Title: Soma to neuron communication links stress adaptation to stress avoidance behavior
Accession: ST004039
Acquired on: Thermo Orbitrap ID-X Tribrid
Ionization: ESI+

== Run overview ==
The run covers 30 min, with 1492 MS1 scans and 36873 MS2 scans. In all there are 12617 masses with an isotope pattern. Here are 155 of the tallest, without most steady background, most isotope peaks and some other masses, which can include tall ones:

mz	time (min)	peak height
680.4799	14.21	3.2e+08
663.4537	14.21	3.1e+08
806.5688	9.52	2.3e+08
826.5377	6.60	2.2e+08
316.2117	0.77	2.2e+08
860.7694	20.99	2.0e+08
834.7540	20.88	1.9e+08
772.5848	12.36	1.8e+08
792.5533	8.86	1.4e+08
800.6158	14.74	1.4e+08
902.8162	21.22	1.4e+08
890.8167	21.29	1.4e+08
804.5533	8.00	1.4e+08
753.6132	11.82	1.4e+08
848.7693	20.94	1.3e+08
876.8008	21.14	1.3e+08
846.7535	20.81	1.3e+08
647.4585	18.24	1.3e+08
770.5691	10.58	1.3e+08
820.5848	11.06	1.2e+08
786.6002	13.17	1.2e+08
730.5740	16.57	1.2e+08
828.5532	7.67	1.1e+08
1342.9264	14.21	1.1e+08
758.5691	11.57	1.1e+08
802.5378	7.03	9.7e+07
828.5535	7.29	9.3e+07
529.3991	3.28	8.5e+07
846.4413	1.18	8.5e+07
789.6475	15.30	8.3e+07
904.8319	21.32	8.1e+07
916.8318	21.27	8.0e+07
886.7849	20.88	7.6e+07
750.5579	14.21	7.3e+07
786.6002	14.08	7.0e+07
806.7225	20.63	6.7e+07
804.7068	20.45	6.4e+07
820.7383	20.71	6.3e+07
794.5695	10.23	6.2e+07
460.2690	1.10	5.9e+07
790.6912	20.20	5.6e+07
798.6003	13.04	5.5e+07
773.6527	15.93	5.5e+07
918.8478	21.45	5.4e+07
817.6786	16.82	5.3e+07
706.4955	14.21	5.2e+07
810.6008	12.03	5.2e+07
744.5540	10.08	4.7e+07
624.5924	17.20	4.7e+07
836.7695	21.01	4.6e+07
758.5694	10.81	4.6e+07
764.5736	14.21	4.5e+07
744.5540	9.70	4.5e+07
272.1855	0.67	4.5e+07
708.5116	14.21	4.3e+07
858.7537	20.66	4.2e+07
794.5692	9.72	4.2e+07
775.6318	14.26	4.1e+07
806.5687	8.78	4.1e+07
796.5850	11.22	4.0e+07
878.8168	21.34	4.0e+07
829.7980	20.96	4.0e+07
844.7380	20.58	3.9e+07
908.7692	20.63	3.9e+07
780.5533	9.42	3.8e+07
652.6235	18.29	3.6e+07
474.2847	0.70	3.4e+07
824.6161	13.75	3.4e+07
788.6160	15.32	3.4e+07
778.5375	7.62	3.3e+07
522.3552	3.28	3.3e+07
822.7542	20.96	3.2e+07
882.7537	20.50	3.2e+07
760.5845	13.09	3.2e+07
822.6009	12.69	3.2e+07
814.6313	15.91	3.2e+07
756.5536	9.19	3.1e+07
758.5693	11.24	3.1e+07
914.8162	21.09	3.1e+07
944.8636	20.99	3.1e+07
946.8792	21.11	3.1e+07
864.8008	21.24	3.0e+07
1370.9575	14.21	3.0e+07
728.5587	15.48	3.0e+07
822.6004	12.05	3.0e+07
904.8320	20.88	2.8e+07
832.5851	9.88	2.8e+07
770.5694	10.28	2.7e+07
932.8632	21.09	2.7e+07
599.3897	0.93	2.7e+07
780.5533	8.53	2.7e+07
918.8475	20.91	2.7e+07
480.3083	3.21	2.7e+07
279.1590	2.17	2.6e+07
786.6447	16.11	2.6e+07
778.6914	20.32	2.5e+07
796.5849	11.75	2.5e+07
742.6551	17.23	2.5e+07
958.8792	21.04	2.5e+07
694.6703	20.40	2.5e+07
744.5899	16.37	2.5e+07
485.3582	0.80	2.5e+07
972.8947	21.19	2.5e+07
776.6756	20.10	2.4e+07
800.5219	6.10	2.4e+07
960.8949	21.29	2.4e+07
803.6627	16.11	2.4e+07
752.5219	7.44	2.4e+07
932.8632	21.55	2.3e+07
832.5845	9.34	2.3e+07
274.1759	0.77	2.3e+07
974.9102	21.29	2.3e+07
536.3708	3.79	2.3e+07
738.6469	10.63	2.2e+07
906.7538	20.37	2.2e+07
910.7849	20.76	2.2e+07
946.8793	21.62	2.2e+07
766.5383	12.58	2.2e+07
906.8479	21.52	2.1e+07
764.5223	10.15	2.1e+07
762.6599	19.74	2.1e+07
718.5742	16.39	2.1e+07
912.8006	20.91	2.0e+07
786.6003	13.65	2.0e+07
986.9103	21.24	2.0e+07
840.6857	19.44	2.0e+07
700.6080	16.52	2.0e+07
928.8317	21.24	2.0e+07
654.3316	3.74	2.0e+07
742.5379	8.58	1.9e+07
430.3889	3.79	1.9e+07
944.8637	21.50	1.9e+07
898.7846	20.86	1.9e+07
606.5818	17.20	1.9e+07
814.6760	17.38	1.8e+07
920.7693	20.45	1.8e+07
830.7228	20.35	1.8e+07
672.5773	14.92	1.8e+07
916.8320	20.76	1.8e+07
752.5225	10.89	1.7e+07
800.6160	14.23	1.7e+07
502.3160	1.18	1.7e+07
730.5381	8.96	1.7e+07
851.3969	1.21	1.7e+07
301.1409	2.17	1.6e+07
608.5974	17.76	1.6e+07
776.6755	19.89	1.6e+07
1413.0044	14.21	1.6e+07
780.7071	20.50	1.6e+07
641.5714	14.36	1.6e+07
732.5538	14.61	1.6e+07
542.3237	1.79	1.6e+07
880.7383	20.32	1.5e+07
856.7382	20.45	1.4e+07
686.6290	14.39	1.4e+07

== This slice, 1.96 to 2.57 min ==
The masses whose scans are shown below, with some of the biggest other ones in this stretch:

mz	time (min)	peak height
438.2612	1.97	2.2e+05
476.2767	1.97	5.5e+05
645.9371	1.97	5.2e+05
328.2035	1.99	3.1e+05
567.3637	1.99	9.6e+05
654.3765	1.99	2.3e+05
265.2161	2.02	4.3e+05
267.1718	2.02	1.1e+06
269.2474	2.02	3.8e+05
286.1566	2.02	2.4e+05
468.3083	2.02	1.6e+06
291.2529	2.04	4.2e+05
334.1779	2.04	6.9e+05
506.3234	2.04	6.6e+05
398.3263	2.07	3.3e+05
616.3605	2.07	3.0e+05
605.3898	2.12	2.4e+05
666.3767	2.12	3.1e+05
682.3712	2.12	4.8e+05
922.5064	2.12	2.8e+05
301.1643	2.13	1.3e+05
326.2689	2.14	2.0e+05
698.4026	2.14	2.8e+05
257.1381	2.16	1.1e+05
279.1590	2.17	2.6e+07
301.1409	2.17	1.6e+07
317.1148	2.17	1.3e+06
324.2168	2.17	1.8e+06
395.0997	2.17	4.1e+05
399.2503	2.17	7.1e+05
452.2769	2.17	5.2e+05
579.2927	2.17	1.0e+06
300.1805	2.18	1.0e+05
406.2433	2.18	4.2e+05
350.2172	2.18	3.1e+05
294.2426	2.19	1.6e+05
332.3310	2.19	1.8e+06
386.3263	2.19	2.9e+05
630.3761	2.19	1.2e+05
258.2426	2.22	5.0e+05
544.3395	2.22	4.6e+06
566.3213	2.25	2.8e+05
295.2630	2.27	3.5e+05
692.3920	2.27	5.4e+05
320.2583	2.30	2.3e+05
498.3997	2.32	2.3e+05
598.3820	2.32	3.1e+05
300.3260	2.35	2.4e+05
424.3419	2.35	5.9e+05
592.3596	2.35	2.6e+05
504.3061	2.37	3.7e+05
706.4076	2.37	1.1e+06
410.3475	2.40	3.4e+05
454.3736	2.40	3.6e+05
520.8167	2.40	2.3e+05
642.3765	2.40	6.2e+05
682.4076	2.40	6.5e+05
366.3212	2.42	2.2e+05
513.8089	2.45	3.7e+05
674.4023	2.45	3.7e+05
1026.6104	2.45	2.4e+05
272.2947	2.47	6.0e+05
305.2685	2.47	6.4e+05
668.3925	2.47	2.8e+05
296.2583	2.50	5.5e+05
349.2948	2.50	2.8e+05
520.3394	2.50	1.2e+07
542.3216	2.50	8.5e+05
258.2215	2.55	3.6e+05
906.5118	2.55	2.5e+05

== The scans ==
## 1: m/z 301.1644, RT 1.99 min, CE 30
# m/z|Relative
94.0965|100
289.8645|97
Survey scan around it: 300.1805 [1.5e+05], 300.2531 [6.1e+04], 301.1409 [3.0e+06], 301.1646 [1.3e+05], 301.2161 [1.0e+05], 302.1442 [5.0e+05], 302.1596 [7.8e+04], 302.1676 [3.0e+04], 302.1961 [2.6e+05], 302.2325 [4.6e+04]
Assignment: Tentative composition C15H25O6+. This scan alone may not settle the call. The spectrum may be mixed.

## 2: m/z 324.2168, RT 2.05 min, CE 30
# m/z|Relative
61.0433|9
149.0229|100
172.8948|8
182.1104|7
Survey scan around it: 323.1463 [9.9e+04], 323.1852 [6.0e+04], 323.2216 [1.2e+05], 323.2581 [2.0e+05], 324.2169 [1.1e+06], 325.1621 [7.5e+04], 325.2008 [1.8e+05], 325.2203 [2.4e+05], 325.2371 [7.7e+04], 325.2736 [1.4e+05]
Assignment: Composition C18H30NO4+; not identified further. Estimated probability 0.95.
Peak assignments:
  149.0229: C8H5O3+

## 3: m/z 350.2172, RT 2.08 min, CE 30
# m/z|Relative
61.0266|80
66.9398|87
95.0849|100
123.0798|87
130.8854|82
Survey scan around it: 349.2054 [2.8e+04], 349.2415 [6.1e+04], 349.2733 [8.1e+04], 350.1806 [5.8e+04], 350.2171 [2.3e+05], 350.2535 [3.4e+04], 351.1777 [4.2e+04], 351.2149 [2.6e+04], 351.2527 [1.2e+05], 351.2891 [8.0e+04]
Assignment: Composition C16H32NO7+; not identified further. This scan alone may not settle the call. Some main peaks are unassigned, so the spectrum may be mixed.

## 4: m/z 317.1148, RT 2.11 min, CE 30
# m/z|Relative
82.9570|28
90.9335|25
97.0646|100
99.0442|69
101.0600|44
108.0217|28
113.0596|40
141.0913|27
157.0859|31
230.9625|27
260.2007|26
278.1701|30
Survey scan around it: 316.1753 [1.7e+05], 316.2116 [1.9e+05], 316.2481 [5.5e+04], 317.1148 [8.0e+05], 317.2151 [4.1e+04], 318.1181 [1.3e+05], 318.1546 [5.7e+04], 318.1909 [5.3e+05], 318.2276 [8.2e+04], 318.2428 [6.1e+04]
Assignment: [M+K]+ of C16H22O4; a weak lead is Dibutyl phthalate, CCCCOC(=O)c1ccccc1C(=O)OCCCC or something close to it. This ion alone may not settle the call. Estimated probability 0.52.
Peak assignments:
  97.0646: C6H9O+
  99.0442: C5H7O2+
  101.0600: C5H9O2+
  113.0596: C6H9O2+
  141.0913: C8H13O2+
  157.0859: C8H13O3+

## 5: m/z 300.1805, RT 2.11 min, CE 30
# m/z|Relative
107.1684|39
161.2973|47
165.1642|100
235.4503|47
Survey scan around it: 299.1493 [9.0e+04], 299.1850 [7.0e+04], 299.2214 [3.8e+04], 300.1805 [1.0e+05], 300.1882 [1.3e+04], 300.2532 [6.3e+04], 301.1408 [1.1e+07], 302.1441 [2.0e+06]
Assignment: Tentative composition C15H26NO5+. This scan alone may not settle the call. Some main peaks are unassigned, so the spectrum may be mixed. The spectrum may be mixed.

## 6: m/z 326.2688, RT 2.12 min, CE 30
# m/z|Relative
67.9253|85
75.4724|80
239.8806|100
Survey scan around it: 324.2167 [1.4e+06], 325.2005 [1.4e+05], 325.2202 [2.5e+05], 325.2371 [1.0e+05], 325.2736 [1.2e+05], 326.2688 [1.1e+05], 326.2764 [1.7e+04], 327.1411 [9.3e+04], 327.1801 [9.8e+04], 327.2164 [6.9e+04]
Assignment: Composition C19H36NO3+; not identified further. This scan alone may not settle the call. Some main peaks are unassigned, so the spectrum may be mixed. The spectrum may be mixed.

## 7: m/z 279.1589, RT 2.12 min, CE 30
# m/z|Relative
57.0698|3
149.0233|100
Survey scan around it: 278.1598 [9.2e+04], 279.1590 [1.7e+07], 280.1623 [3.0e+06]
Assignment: Comes out with scan 4, and together they fit one molecule, C16H22O4, as [M+K]+ there and [M+H]+ here. [M+H]+ of C16H22O4; a weak lead is Dibutyl phthalate, CCCCOC(=O)c1ccccc1C(=O)OCCCC or something close to it. Estimated probability 0.55.
Peak assignments:
  149.0233: C8H5O3+

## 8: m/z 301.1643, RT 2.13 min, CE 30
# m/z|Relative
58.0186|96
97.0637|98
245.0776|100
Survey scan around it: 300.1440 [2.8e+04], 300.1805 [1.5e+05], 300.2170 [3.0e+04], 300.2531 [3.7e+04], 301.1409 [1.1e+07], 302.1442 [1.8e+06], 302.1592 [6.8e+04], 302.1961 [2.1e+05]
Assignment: Tentative composition C15H25O6+. This scan alone may not settle the call. The spectrum may be mixed.

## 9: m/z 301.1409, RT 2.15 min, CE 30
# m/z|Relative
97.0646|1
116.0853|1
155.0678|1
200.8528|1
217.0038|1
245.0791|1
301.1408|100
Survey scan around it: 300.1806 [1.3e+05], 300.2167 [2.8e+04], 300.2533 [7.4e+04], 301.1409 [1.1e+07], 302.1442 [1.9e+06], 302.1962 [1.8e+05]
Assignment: Elutes with scan 4, and together they fit one molecule, C16H22O4, as [M+K]+ there and [M+Na]+ here. So this ion is probably C16H22NaO4+.

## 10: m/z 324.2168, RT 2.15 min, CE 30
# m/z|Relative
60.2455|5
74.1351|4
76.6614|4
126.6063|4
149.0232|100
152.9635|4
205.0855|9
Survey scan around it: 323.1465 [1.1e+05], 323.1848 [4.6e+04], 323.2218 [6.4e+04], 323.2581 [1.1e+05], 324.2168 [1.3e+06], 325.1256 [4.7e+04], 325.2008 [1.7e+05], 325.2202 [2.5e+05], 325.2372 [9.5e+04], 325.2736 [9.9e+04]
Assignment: Composition C18H30NO4+; not identified further. Estimated probability 0.95.
Candidates for C18H26O4 [M+NH4]+, with the chance of each:
  Dipentyl phthalate, CCCCCOC(=O)c1ccccc1C(=O)OCCCCC 0.14
  other 0.86
Peak assignments:
  149.0232: C8H5O3+

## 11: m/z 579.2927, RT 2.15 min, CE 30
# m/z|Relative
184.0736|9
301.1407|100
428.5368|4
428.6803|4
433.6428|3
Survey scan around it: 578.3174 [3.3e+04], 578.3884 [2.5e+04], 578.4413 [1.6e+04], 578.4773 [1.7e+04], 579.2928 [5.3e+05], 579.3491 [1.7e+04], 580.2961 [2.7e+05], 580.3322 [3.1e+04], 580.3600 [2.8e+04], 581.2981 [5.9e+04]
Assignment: Comes out with scan 4, and the two masses fit one molecule, C16H22O4, as [M+K]+ there and [2M+Na]+ here. That would make the ion C32H44NaO8+.
Peak assignments:
  301.1407: C16H22NaO4+

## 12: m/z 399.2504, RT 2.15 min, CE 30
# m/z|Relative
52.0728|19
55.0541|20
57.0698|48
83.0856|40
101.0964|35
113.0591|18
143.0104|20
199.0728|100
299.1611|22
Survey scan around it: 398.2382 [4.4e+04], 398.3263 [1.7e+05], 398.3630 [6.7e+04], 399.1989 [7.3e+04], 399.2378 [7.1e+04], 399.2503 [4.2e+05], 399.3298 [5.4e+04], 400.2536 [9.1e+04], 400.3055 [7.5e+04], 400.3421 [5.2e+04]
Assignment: Tri(butoxyethyl)phosphate, CCCCOCCOP(=O)(OCCOCCCC)OCCOCCCC; C18H39O7P, [M+H]+. No standard was run. Estimated probability 0.95. Likely class: Organic phosphoric acids and derivatives.
Candidates for C18H39O7P [M+H]+, with the chance of each:
  Tri(butoxyethyl)phosphate, CCCCOCCOP(=O)(OCCOCCCC)OCCOCCCC 0.95
  other 0.05
Peak assignments:
  55.0541: C4H7+
  57.0698: C4H9+ (piece *CCCC)
  83.0856: C6H11+
  101.0964: C6H13O+ (piece *CCOCCCC)
  113.0591: C6H9O2+
  143.0104: C2H8O5P+
  199.0728: C6H16O5P+
  299.1611: C12H28O6P+ (piece *OP(=O)(OCCOCCCC)OCCOCCCC)

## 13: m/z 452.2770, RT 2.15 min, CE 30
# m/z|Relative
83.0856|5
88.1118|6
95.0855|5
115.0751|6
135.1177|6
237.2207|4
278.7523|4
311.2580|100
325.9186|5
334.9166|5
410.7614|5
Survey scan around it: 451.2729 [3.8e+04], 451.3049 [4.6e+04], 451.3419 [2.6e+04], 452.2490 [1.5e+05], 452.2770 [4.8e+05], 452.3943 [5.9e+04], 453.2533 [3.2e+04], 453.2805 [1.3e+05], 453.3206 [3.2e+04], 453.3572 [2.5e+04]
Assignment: Lipid: LPE 16:1 (C21H42NO7P, [M+H]+). Double-bond position and branching are not determined.
Peak assignments:
  83.0856: C6H11+
  88.1118: C5H14N+
  95.0855: C7H11+
  115.0751: C6H11O2+
  237.2207: C16H29O+
  311.2580: C19H35O3+

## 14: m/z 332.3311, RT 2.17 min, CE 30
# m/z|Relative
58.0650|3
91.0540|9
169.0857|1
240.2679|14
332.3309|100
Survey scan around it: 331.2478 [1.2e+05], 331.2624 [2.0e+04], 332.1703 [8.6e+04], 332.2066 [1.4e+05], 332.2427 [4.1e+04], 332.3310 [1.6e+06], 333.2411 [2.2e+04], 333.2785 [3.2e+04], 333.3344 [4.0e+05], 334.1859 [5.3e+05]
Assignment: [M]+ of C23H42N: Benzyl-dimethyl-tetradecylammonium, CCCCCCCCCCCCCC[N+](C)(C)Cc1ccccc1, or an isomer much like it. Estimated probability 0.97.
Peak assignments:
  58.0650: C3H8N+
  91.0540: C7H7+
  240.2679: C16H34N+
  332.3309: C23H42N+ precursor

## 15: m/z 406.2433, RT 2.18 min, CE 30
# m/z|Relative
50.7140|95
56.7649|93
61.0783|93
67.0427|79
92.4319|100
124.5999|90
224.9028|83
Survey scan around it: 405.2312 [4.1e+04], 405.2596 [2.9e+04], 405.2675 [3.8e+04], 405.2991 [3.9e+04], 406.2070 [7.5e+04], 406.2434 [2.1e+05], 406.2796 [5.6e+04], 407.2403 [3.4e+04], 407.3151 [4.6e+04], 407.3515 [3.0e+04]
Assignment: Tentative composition C19H36NO8+. This scan alone may not settle the call. Some main peaks are unassigned, so the spectrum may be mixed.

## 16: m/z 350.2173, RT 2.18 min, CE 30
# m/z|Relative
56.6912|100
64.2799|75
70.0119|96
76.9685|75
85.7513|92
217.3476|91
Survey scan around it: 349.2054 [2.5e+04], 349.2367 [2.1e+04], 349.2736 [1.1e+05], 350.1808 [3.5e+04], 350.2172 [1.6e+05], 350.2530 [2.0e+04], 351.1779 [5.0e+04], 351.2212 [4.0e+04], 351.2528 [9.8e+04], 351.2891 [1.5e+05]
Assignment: Composition C16H32NO7+; not identified further. This scan alone may not settle the call. Some main peaks are unassigned, so the spectrum may be mixed.

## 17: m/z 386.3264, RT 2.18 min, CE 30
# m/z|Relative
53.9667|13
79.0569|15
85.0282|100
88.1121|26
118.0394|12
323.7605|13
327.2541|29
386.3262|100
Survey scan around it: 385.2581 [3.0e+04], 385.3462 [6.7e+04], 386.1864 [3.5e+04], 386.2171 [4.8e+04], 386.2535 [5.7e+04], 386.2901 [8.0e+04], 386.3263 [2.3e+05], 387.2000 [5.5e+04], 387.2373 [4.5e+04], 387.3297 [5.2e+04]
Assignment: Tentative composition C22H44NO4+. Estimated probability 0.90.
Peak assignments:
  85.0282: C4H5O2+
  88.1121: C5H14N+
  386.3262: C22H44NO4+ precursor

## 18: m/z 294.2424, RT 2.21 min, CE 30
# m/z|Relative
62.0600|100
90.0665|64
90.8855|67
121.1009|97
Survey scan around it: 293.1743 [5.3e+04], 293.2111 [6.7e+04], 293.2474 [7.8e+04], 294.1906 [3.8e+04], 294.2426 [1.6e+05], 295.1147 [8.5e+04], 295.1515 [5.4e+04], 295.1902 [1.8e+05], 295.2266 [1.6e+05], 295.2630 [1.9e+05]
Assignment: Tentative composition C18H32NO2+. Estimated probability 0.70.
Peak assignments:
  62.0600: C2H8NO+
  121.1009: C9H13+

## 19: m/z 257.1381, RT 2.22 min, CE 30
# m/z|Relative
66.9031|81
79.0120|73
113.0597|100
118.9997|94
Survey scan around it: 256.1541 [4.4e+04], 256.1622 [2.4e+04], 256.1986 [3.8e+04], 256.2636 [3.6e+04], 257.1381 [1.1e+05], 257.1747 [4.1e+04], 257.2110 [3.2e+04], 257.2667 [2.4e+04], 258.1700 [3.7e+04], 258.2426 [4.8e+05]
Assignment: Tentative composition C13H21O5+. This ion alone may not settle the call. Some main peaks are unassigned, so the spectrum may be mixed. The spectrum may be mixed.

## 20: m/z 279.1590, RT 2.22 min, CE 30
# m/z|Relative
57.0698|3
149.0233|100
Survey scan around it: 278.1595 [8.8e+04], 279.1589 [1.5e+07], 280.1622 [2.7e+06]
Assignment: Comes out with scan 4, and together they fit one molecule, C16H22O4, as [M+K]+ there and [M+H]+ here. [M+H]+ of C16H22O4; a weak lead is Dibutyl phthalate, CCCCOC(=O)c1ccccc1C(=O)OCCCC or something close to it. Estimated probability 0.64. Likely class: Benzene and substituted derivatives.
Candidates for C16H22O4 [M+H]+, with the chance of each:
  Dibutyl phthalate, CCCCOC(=O)c1ccccc1C(=O)OCCCC 0.43
  Butyl isobutyl phthalate, CCCCOC(=O)c1ccccc1C(=O)OCC(C)C 0.07
  Octyl hydrogen phthalate, CCCCCCCCOC(=O)c1ccccc1C(=O)O 0.06
  Diisobutyl phthalate, CC(C)COC(=O)c1ccccc1C(=O)OCC(C)C 0.04
  other 0.40
Peak assignments:
  149.0233: C8H5O3+

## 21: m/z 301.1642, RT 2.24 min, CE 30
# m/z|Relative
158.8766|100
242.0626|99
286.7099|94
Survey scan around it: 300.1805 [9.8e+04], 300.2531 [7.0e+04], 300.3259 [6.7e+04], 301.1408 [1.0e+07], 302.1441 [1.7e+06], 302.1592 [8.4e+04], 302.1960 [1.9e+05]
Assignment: Tentative composition C15H25O6+. This scan alone may not settle the call. The spectrum may be mixed.

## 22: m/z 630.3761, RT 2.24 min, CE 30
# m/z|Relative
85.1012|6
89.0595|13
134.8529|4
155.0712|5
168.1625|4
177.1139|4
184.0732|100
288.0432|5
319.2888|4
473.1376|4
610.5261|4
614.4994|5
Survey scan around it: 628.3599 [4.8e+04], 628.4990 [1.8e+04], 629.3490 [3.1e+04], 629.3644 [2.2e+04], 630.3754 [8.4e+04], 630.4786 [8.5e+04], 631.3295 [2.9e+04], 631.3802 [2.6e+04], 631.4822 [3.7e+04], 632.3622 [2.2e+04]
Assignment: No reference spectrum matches. Formula: undetermined. Low-mass fragments fit 89.0595 C4H9O2+, 85.1012 C6H13+. The spectrum may be mixed.

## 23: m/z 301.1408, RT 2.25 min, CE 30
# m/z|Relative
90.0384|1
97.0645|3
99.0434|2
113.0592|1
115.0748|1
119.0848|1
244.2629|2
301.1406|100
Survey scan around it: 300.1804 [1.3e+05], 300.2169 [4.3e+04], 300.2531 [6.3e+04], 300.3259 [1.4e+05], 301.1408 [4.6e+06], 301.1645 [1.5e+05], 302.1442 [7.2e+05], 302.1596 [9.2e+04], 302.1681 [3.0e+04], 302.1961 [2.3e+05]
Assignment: Appears at about the same time as scan 4, and together they fit one molecule, C16H22O4, as [M+K]+ there and [M+Na]+ here. [M+Na]+ of C16H22O4; a weak lead is Dibutyl phthalate, CCCCOC(=O)c1ccccc1C(=O)OCCCC or something close to it. This scan alone may not settle the call. Estimated probability 0.56.
Candidates for C16H22O4 [M+Na]+, with the chance of each:
  Dibutyl phthalate, CCCCOC(=O)c1ccccc1C(=O)OCCCC 0.24
  Dibutyl terephthalate, CCCCOC(=O)c1ccc(C(=O)OCCCC)cc1 0.03
  other 0.73
Peak assignments:
  97.0645: C6H9O+
  99.0434: C5H7O2+
  113.0592: C6H9O2+
  115.0748: C6H11O2+
  119.0848: C9H11+
  301.1406: C16H22NaO4+ precursor

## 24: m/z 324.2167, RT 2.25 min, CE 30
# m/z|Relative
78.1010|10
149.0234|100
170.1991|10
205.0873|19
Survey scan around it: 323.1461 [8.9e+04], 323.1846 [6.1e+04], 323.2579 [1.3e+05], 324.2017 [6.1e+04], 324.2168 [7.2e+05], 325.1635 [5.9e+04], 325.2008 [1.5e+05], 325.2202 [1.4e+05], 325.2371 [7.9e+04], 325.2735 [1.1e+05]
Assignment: Composition C18H30NO4+; not identified further. Estimated probability 0.95.
Candidates for C18H26O4 [M+NH4]+, with the chance of each:
  Dipentyl phthalate, CCCCCOC(=O)c1ccccc1C(=O)OCCCCC 0.13
  other 0.87
Peak assignments:
  149.0234: C8H5O3+

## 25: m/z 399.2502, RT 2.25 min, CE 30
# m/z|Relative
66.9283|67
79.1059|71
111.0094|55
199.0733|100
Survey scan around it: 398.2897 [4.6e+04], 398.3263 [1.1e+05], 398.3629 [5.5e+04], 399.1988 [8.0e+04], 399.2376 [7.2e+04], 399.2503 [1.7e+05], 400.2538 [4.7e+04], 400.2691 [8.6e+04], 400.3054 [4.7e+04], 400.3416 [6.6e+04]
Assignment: [M+H]+ of C18H39O7P, probably Tri(butoxyethyl)phosphate, CCCCOCCOP(=O)(OCCOCCCC)OCCOCCCC. Some main peaks are unassigned, so the spectrum may be mixed. The spectrum may be mixed.

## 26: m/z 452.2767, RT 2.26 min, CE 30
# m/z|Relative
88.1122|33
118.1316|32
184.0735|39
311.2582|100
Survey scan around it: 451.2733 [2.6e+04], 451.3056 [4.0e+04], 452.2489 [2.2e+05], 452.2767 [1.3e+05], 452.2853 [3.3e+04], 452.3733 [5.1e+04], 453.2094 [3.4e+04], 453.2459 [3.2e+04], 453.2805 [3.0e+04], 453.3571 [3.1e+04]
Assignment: Tentative composition C21H43NO7P+. Estimated probability 0.82. The spectrum may be mixed.
Peak assignments:
  88.1122: C5H14N+
  184.0735: C5H15NO4P+
  311.2582: C19H35O3+

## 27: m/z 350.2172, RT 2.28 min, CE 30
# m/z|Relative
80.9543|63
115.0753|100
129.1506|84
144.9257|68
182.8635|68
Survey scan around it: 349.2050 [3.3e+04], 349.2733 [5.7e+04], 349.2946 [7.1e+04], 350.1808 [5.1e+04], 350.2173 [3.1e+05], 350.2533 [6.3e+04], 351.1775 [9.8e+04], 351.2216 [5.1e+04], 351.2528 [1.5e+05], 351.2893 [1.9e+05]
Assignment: Tentative composition C16H32NO7+. Some main peaks are unassigned, so the spectrum may be mixed.

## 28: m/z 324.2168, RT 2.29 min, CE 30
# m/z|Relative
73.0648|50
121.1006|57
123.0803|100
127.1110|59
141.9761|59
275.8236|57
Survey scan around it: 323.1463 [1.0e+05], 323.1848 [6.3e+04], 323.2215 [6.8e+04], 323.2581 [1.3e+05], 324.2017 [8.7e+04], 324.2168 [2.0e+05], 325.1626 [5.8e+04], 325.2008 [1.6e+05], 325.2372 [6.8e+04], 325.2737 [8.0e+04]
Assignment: Tentative composition C18H30NO4+. This scan alone may not settle the call. Estimated probability 0.88.
Peak assignments:
  73.0648: C4H9O+
  121.1006: C9H13+
  123.0803: C8H11O+
  127.1110: C8H15O+

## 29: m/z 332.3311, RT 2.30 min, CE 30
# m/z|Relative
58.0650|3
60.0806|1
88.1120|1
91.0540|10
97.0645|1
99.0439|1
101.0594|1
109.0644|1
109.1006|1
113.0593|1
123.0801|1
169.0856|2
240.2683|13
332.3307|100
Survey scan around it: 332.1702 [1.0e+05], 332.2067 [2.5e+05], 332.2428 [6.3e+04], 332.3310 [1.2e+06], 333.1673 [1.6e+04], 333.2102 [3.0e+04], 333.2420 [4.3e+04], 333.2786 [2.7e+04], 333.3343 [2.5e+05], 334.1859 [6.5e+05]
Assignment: [M]+ of C23H42N: Benzyl-dimethyl-tetradecylammonium, CCCCCCCCCCCCCC[N+](C)(C)Cc1ccccc1, or an isomer much like it. Estimated probability 0.93.
Peak assignments:
  58.0650: C3H8N+
  60.0806: C3H10N+
  88.1120: C5H14N+
  91.0540: C7H7+
  109.1006: C8H13+
  240.2683: C16H34N+
  332.3307: C23H42N+ precursor

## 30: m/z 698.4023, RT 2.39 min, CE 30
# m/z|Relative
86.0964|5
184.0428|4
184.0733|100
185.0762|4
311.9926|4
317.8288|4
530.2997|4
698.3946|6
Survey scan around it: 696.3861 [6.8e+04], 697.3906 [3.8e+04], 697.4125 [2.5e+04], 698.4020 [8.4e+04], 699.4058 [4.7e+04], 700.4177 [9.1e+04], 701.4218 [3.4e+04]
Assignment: C36H53FN7O6+ fits the precursor's mass; [M+H]+ of C36H52FN7O6. Structure not assigned.
Peak assignments:
  86.0964: C5H12N+
  698.3946: C36H53FN7O6+ precursor

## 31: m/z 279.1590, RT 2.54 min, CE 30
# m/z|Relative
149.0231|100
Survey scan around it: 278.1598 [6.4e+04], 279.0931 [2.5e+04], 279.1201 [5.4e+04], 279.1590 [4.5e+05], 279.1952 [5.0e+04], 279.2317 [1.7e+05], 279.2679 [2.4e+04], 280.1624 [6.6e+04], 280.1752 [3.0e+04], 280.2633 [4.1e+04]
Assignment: This mass peaks at the same time as that of scan 4, and together they fit one molecule, C16H22O4, as [M+K]+ there and [M+H]+ here. So this ion is probably C16H23O4+.
Peak assignments:
  149.0231: C8H5O3+

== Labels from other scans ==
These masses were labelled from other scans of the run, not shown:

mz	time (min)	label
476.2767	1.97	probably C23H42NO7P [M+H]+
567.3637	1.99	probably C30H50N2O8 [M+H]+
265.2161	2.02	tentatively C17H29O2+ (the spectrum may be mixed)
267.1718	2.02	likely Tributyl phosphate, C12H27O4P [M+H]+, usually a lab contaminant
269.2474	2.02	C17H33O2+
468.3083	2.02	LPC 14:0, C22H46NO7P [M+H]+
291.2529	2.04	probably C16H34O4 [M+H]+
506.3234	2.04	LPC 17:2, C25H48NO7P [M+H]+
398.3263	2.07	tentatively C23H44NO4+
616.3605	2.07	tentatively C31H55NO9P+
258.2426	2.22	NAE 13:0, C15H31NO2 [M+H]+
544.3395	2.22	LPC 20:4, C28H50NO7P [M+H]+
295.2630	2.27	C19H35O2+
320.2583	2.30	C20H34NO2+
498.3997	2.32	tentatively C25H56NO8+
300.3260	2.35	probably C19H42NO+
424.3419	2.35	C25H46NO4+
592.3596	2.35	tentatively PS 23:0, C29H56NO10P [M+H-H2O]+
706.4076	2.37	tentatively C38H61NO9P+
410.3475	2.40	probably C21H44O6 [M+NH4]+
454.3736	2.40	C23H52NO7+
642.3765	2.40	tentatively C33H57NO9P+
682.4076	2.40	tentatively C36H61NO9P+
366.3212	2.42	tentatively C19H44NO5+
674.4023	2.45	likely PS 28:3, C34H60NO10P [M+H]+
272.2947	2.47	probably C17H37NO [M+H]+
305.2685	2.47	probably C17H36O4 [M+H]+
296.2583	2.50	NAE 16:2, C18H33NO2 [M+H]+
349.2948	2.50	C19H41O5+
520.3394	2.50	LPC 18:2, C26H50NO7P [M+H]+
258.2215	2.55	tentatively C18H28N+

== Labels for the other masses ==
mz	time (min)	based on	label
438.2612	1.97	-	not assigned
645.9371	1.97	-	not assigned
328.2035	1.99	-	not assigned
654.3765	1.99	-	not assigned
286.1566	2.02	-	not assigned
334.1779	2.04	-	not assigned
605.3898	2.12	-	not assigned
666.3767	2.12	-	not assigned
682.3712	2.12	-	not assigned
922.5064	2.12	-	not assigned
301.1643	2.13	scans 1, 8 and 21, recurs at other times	tentatively C15H25O6+ (the spectrum may be mixed) (perhaps background, or a peak's tail)
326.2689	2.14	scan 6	probably C19H36NO3+ (the spectrum may be mixed)
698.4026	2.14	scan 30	probably C36H52FN7O6 [M+H]+
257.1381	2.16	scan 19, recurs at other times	tentatively C13H21O5+ (the spectrum may be mixed) (perhaps background, or a peak's tail)
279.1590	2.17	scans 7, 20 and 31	tentatively Dibutyl phthalate or an isomer, C16H22O4 [M+H]+, usually a lab contaminant
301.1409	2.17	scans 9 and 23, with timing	probably [M+Na]+ of the molecule that gives 279.1590 (tentatively Dibutyl phthalate or an isomer), usually a lab contaminant
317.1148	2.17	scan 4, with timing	probably [M+K]+ of the molecule that gives 279.1590 (tentatively Dibutyl phthalate or an isomer), usually a lab contaminant
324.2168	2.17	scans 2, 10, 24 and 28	C18H30NO4+
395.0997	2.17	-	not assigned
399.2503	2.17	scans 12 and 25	Tri(butoxyethyl)phosphate, C18H39O7P [M+H]+, usually a lab contaminant
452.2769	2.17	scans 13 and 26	LPE 16:1, C21H42NO7P [M+H]+
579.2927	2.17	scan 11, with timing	probably [2M+Na]+ of the molecule that gives 279.1590 (tentatively Dibutyl phthalate or an isomer), usually a lab contaminant
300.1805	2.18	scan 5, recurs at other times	tentatively C15H26NO5+ (the spectrum may be mixed) (perhaps background, or a peak's tail)
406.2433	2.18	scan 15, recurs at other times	tentatively C19H36NO8+ (the spectrum may be mixed) (perhaps background, or a peak's tail)
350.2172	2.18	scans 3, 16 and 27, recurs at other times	probably C16H32NO7+ (the spectrum may be mixed) (perhaps background, or a peak's tail)
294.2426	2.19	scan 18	tentatively C18H32NO2+
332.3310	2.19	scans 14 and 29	Benzyl-dimethyl-tetradecylammonium or an isomer, C23H42N [M]+, usually a lab contaminant
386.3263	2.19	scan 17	tentatively C22H44NO4+
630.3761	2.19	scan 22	not assigned
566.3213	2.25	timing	probably [M+Na]+ of the molecule that gives 544.3395 (LPC 20:4)
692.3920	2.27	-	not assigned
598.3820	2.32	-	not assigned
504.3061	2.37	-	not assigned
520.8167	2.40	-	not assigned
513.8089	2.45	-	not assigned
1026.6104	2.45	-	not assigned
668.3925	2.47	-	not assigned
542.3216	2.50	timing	probably [M+Na]+ of the molecule that gives 520.3394 (LPC 18:2)
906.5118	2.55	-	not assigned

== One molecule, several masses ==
- At 2.17 min, 4 masses probably come from one molecule, tentatively Dibutyl phthalate or an isomer (C16H22O4), usually a lab contaminant: 279.1590 [M+H]+, 301.1409 [M+Na]+, 317.1148 [M+K]+ and 579.2927 [2M+Na]+.
- At 2.22 min, 2 masses probably come from one molecule, LPC 20:4 (C28H50NO7P): 544.3395 [M+H]+ and 566.3213 [M+Na]+.
- At 2.50 min, 2 masses probably come from one molecule, LPC 18:2 (C26H50NO7P): 520.3394 [M+H]+ and 542.3216 [M+Na]+.